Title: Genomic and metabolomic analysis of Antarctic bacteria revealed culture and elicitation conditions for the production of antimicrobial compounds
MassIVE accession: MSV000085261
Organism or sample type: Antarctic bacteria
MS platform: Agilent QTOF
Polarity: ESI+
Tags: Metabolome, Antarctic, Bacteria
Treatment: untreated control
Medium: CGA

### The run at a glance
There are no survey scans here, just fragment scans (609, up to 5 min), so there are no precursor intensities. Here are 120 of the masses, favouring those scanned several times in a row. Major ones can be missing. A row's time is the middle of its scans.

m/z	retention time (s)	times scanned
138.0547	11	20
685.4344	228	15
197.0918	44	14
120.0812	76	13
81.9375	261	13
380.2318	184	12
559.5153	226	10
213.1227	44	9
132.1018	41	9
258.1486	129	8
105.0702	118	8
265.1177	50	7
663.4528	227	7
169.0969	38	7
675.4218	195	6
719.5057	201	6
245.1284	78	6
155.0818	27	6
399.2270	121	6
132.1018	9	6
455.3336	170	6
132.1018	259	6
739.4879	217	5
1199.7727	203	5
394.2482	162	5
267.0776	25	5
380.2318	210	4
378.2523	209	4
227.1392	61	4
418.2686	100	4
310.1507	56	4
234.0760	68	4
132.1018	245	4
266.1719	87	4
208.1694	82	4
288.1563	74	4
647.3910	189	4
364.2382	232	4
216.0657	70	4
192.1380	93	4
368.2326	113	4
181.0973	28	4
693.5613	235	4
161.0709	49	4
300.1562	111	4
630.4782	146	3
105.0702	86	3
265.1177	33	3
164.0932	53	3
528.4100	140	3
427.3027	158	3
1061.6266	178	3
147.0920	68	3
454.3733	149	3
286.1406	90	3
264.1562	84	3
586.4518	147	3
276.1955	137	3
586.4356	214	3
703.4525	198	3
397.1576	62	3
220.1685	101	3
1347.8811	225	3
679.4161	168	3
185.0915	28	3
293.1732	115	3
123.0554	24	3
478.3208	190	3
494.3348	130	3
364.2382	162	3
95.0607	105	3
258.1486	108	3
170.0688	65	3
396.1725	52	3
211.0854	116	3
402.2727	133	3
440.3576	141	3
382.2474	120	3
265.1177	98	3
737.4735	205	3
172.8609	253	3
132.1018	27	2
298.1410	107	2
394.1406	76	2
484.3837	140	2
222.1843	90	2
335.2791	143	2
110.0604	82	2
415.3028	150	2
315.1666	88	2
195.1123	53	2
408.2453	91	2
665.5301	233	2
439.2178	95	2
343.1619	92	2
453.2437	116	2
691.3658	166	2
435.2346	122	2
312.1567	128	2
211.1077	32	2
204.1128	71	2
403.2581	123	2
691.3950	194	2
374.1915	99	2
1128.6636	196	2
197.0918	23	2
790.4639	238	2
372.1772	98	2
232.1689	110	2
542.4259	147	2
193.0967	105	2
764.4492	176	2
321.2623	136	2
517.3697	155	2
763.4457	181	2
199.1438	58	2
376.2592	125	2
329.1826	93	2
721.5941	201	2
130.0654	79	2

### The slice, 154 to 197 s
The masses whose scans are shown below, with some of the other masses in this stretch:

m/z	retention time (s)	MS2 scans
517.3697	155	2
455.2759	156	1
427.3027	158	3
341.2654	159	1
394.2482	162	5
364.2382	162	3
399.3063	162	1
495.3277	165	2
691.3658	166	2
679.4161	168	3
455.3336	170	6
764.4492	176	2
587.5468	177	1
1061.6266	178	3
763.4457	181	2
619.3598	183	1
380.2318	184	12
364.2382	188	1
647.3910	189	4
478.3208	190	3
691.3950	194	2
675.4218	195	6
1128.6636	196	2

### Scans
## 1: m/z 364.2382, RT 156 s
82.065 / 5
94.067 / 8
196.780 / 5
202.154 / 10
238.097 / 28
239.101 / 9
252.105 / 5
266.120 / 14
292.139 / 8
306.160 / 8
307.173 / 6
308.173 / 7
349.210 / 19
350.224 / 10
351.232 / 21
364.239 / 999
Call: Tentative composition C23H30N3O+. A better scan would help confirm this.

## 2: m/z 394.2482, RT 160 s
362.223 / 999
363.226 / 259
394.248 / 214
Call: Tentative composition C24H32N3O2+. Confidence 0.64.
Peak formulas, by exact mass:
  362.223 = C23H28N3O+ loss of CH4O
  394.248 = C24H32N3O2+ (precursor)

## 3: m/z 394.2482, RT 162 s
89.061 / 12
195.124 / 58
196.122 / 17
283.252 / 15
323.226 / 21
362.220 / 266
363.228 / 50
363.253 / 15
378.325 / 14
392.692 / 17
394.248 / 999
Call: Mass differences fit CH4O to 362.220. Formula candidates: C24H32N3O2+ 0.28.

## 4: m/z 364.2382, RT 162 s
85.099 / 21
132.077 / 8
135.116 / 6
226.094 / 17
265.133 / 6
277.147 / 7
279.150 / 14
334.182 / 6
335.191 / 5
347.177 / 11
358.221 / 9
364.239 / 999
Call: The ion is C23H30N3O+. A better scan would help confirm this.

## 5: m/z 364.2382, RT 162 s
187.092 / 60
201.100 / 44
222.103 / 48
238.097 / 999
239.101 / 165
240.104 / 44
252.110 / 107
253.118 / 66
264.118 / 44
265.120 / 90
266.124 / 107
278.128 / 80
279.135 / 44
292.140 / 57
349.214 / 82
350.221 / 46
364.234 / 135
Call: Likely formula C23H29N3O ([M+H]+, ion C23H30N3O+). Confidence 0.88.
Peak formulas, by exact mass:
  201.100 = C12H13N2O+ loss of C11H17N
  222.103 = C14H12N3+ loss of C9H18O
  238.097 = C14H12N3O+ loss of C9H18
  252.110 = C15H14N3O+ loss of C8H16
  278.128 = C17H16N3O+ loss of C6H14
  350.221 = C22H28N3O+ loss of CH2
  364.234 = C23H30N3O+ (precursor)

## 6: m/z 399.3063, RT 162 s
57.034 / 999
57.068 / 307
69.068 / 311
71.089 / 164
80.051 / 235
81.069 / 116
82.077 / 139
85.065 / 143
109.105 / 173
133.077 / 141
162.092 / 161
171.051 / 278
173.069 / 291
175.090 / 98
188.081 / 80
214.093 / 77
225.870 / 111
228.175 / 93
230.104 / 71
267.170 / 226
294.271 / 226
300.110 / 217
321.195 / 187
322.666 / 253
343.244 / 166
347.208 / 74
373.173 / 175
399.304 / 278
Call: Mass differences fit C4H8 to 343.244. Fragments with one fitting formula: 69.068 C5H9+, 57.068 C4H9+, 57.034 C3H5O+.

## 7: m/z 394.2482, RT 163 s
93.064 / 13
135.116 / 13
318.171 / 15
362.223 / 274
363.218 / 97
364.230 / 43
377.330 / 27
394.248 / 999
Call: Tentative composition C24H32N3O2+. Confidence 0.64.
Peak formulas, by exact mass:
  93.064 = C2H9N2O2+
  135.116 = C10H15+
  362.223 = C23H28N3O+ loss of CH4O
  394.248 = C24H32N3O2+ (precursor)

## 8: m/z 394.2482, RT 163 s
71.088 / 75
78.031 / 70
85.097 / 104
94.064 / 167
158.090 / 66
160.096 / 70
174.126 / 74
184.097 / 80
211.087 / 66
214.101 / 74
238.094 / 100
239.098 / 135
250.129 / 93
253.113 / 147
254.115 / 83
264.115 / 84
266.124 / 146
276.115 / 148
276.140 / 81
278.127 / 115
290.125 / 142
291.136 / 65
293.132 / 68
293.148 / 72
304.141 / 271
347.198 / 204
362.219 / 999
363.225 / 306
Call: No annotation.

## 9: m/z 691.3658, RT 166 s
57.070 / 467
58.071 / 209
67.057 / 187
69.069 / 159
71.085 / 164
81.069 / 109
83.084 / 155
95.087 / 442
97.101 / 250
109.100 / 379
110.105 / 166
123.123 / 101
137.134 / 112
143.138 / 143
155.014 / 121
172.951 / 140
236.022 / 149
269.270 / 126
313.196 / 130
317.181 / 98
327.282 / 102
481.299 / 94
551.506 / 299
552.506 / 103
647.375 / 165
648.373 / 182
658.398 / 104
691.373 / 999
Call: Mass differences fit CO2 to 647.375. Fragments with one fitting formula: 97.101 C7H13+, 83.084 C6H11+, 71.085 C5H11+, 69.069 C5H9+, 57.070 C4H9+.

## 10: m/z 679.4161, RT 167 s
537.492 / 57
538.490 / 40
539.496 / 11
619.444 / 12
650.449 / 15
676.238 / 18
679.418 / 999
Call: The ion is C39H60NaO8+. This ion alone may not settle the call.

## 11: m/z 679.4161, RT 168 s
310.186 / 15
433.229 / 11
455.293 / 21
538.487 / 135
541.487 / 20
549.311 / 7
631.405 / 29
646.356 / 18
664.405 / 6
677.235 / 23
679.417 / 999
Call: Tentative composition C39H60NaO8+. This ion alone may not settle the call.

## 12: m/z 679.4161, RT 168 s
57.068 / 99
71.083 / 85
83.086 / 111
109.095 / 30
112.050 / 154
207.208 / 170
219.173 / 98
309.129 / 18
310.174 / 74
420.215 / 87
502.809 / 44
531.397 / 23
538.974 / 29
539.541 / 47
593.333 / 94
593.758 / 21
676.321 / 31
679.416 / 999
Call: Likely CC(C)(C)c1cc(CCC(=O)OCC(CO)(CO)COC(=O)CCc2cc(C(C)(C)C)c(O)c(C(C)(C)C)c2)cc(C(C)(C)C)c1O (C39H60O8, [M+Na]+). This ion alone may not settle the call. Confidence 0.72.
Peak formulas, by exact mass:
  57.068 = C4H9+
  83.086 = C6H11+
  219.173 = C15H23O+
  679.416 = C39H60NaO8+ (precursor)

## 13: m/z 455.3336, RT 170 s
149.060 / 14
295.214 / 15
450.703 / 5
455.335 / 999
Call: Tentative composition C24H48NaO6+. A better scan would help confirm this.

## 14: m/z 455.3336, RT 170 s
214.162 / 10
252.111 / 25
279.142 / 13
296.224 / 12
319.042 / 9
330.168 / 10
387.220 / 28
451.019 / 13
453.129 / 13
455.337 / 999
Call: Tentative composition C24H48NaO6+. A better scan would help confirm this.

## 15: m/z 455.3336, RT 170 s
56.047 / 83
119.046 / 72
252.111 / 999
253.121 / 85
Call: Tentative composition C24H48NaO6+. A better scan would help confirm this. Much of the strong signal is not assigned to this ion.

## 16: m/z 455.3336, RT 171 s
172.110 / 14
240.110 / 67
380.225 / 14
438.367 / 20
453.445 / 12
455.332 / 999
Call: Tentative composition C24H48NaO6+. A better scan would help confirm this.

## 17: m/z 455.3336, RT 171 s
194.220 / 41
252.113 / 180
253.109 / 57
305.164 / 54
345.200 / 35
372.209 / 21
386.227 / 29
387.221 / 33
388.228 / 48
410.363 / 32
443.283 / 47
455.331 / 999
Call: Tentative composition C24H48NaO6+. A better scan would help confirm this.

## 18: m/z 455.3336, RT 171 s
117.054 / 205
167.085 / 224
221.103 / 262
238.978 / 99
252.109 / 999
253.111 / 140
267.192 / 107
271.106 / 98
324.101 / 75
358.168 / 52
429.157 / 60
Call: Tentative composition C24H48NaO6+. A better scan would help confirm this. Much of the strong signal is not assigned to this ion.

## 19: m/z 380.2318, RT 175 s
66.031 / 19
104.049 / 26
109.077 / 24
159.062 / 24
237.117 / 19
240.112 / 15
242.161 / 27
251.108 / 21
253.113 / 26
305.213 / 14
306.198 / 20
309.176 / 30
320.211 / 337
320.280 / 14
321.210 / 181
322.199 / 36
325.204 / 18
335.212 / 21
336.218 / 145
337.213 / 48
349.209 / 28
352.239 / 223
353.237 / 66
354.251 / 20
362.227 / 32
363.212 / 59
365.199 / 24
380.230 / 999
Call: Likely formula C23H29N3O2 ([M+H]+, ion C23H30N3O2+). Confidence 0.88.
Peak formulas, by exact mass:
  104.049 = C7H6N+
  109.077 = C6H9N2+
  240.112 = C14H14N3O+ loss of C9H16O
  251.108 = C17H15O2+ loss of C6H15N3
  306.198 = C20H24N3+ loss of C3H6O2
  320.211 = C21H26N3+ loss of C2H4O2
  335.212 = C22H27N2O+ loss of CH3NO
  352.239 = C22H30N3O+ loss of CO
  380.230 = C23H30N3O2+ (precursor)

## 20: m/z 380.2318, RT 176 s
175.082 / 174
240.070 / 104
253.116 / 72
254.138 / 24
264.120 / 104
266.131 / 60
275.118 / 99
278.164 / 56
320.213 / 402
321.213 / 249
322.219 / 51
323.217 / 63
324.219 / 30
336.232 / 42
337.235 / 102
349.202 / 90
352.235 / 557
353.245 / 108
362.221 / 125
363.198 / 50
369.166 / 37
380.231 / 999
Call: Likely formula C23H29N3O2 ([M+H]+, ion C23H30N3O2+). A better scan would help confirm this. Confidence 0.86.
Peak formulas, by exact mass:
  266.131 = C16H16N3O+ loss of C7H14O
  278.164 = C18H20N3+ loss of C5H10O2
  320.213 = C21H26N3+ loss of C2H4O2
  352.235 = C22H30N3O+ loss of CO
  362.221 = C23H28N3O+ loss of H2O
  380.231 = C23H30N3O2+ (precursor)

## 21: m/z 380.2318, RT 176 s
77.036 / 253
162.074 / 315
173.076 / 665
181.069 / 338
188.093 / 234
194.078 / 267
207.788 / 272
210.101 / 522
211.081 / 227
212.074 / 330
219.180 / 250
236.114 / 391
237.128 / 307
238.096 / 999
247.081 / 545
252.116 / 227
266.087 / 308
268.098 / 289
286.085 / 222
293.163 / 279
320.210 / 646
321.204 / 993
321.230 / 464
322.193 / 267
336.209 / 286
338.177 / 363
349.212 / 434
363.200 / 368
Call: Mass differences fit C2H4O2 to 320.210.

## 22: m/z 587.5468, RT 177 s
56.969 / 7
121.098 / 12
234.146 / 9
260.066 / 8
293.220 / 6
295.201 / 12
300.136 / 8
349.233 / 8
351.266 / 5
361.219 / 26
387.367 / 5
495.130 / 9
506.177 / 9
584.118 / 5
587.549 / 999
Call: Tentative composition C36H72N2NaO2+. This ion alone may not settle the call.

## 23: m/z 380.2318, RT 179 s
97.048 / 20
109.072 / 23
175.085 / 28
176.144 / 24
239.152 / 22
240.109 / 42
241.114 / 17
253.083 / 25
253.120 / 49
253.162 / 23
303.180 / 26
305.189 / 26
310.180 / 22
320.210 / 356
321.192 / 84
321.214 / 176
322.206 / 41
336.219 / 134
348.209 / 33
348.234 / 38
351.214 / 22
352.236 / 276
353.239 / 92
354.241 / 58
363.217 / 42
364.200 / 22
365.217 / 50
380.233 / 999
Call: Tentative composition C23H30N3O2+. Confidence 0.61.
Peak formulas, by exact mass:
  175.085 = C10H11N2O+
  176.144 = C12H18N+
  239.152 = C16H19N2+ loss of C7H11NO2
  253.120 = C17H17O2+ loss of C6H13N3
  305.189 = C22H25O+ loss of CH5N3O
  310.180 = C20H24NO2+ loss of C3H6N2
  320.210 = C21H26N3+ loss of C2H4O2
  348.209 = C22H26N3O+ loss of CH4O
  352.236 = C22H30N3O+ loss of CO
  364.200 = C22H26N3O2+ loss of CH4
  380.233 = C23H30N3O2+ (precursor)

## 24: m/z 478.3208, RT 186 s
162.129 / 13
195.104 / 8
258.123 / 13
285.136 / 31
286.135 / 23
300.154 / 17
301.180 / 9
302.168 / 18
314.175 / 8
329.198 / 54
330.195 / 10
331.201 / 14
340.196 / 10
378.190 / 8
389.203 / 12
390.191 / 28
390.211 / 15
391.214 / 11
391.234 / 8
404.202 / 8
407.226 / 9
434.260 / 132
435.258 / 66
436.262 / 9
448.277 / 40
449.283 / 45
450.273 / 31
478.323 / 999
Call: Likely formula C33H39N3 ([M+H]+, ion C33H40N3+). Confidence 0.77.
Possible structures (probability):
  CCN=C1C=CC(=C(c2ccc(N(CC)CC)cc2)c2ccc(N(CC)CC)cc2)c2ccccc21 as [M+H]+, p=0.42
  cascade blue, CCNc1cc(C(=C2C=CC(=[N+](CC)CC)C=C2)c2ccc(N(CC)CC)cc2)cc2ccccc12 as [M]+, p=0.13
  CCN=C1C=CC(=C(c2ccc(N(CC)CC)cc2)c2cccc(N(CC)CC)c2)c2ccccc21 as [M+H]+, p=0.03
  something else, p=0.42
Peak formulas, by exact mass:
  162.129 = C11H16N+
  285.136 = C20H17N2+ loss of C13H23N
  286.135 = C19H16N3+ loss of C14H24
  329.198 = C23H25N2+ loss of C10H15N
  330.195 = C22H24N3+ loss of C11H16
  391.214 = C28H27N2+ loss of C5H13N
  434.260 = C30H32N3+ loss of C3H8
  448.277 = C31H34N3+ loss of C2H6
  478.323 = C33H40N3+ (precursor)

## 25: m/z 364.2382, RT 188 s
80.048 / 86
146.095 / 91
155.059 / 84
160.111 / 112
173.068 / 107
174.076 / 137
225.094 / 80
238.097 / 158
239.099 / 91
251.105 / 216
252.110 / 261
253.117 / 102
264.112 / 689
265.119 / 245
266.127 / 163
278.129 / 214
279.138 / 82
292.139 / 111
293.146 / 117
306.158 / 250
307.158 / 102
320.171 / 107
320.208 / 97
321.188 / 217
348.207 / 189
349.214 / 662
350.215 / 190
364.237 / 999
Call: Tentative composition C23H30N3O+. A better scan would help confirm this. Confidence 0.80.
Peak formulas, by exact mass:
  80.048 = C5H6N+
  146.095 = C10H12N+
  155.059 = C10H7N2+
  160.111 = C11H14N+
  238.097 = C14H12N3O+ loss of C9H18
  252.110 = C15H14N3O+ loss of C8H16
  264.112 = C16H14N3O+ loss of C7H16
  266.127 = C16H16N3O+ loss of C7H14
  278.129 = C17H16N3O+ loss of C6H14
  306.158 = C19H20N3O+ loss of C4H10
  320.208 = C21H26N3+ loss of C2H4O
  348.207 = C22H26N3O+ loss of CH4
  364.237 = C23H30N3O+ (precursor)

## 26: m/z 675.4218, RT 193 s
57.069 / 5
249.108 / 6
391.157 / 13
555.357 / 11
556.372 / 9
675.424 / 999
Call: Likely formula C40H60O7 ([M+Na]+, ion C40H60NaO7+). A better scan would help confirm this. Confidence 0.71.
Peak formulas, by exact mass:
  57.069 = C4H9+
  249.108 = C12H18NaO4+
  675.424 = C40H60NaO7+ (precursor)

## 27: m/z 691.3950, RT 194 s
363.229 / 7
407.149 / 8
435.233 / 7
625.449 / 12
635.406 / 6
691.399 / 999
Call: Appears at about the same time as scan 26, and together they fit one molecule, C40H60O7, as [M+Na]+ there and [M+K]+ here. So this ion is probably C40H60KO7+.
Peak formulas, by exact mass:
  407.149 = C19H28KO7+
  435.233 = C24H35O7+
  635.406 = C38H60KO5+ loss of C2O2
  691.399 = C40H60KO7+ (precursor)

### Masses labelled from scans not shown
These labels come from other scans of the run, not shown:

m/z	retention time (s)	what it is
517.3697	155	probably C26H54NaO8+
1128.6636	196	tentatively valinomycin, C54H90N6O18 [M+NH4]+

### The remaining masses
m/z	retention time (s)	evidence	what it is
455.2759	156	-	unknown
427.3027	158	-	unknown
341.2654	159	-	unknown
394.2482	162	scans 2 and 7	tentatively C24H32N3O2+
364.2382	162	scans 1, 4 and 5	probably C23H29N3O [M+H]+
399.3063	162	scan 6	unknown
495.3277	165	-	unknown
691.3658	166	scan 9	unknown
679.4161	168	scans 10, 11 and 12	likely CC(C)(C)c1cc(CCC(=O)OCC(CO)(CO)COC(=O)CCc2cc(C(C)(C)C)c(O)c(C(C)(C)C)c2)cc(C(C)(C)C)c1O, C39H60O8 [M+Na]+, usually a lab contaminant
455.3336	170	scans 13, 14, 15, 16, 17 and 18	tentatively C24H48NaO6+
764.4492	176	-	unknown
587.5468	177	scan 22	tentatively C36H72N2NaO2+
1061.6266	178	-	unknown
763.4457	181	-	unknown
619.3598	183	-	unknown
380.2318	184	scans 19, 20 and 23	probably C23H29N3O2 [M+H]+
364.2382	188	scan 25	tentatively C23H30N3O+
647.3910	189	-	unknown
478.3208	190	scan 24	probably C33H39N3 [M+H]+
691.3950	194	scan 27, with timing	probably [M+K]+ of the molecule that gives 675.4218 (C40H60O7)
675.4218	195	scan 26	probably C40H60O7 [M+Na]+

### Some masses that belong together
- At 195 s, 2 masses probably come from one molecule, C40H60O7: 675.4218 [M+Na]+ and 691.3950 [M+K]+.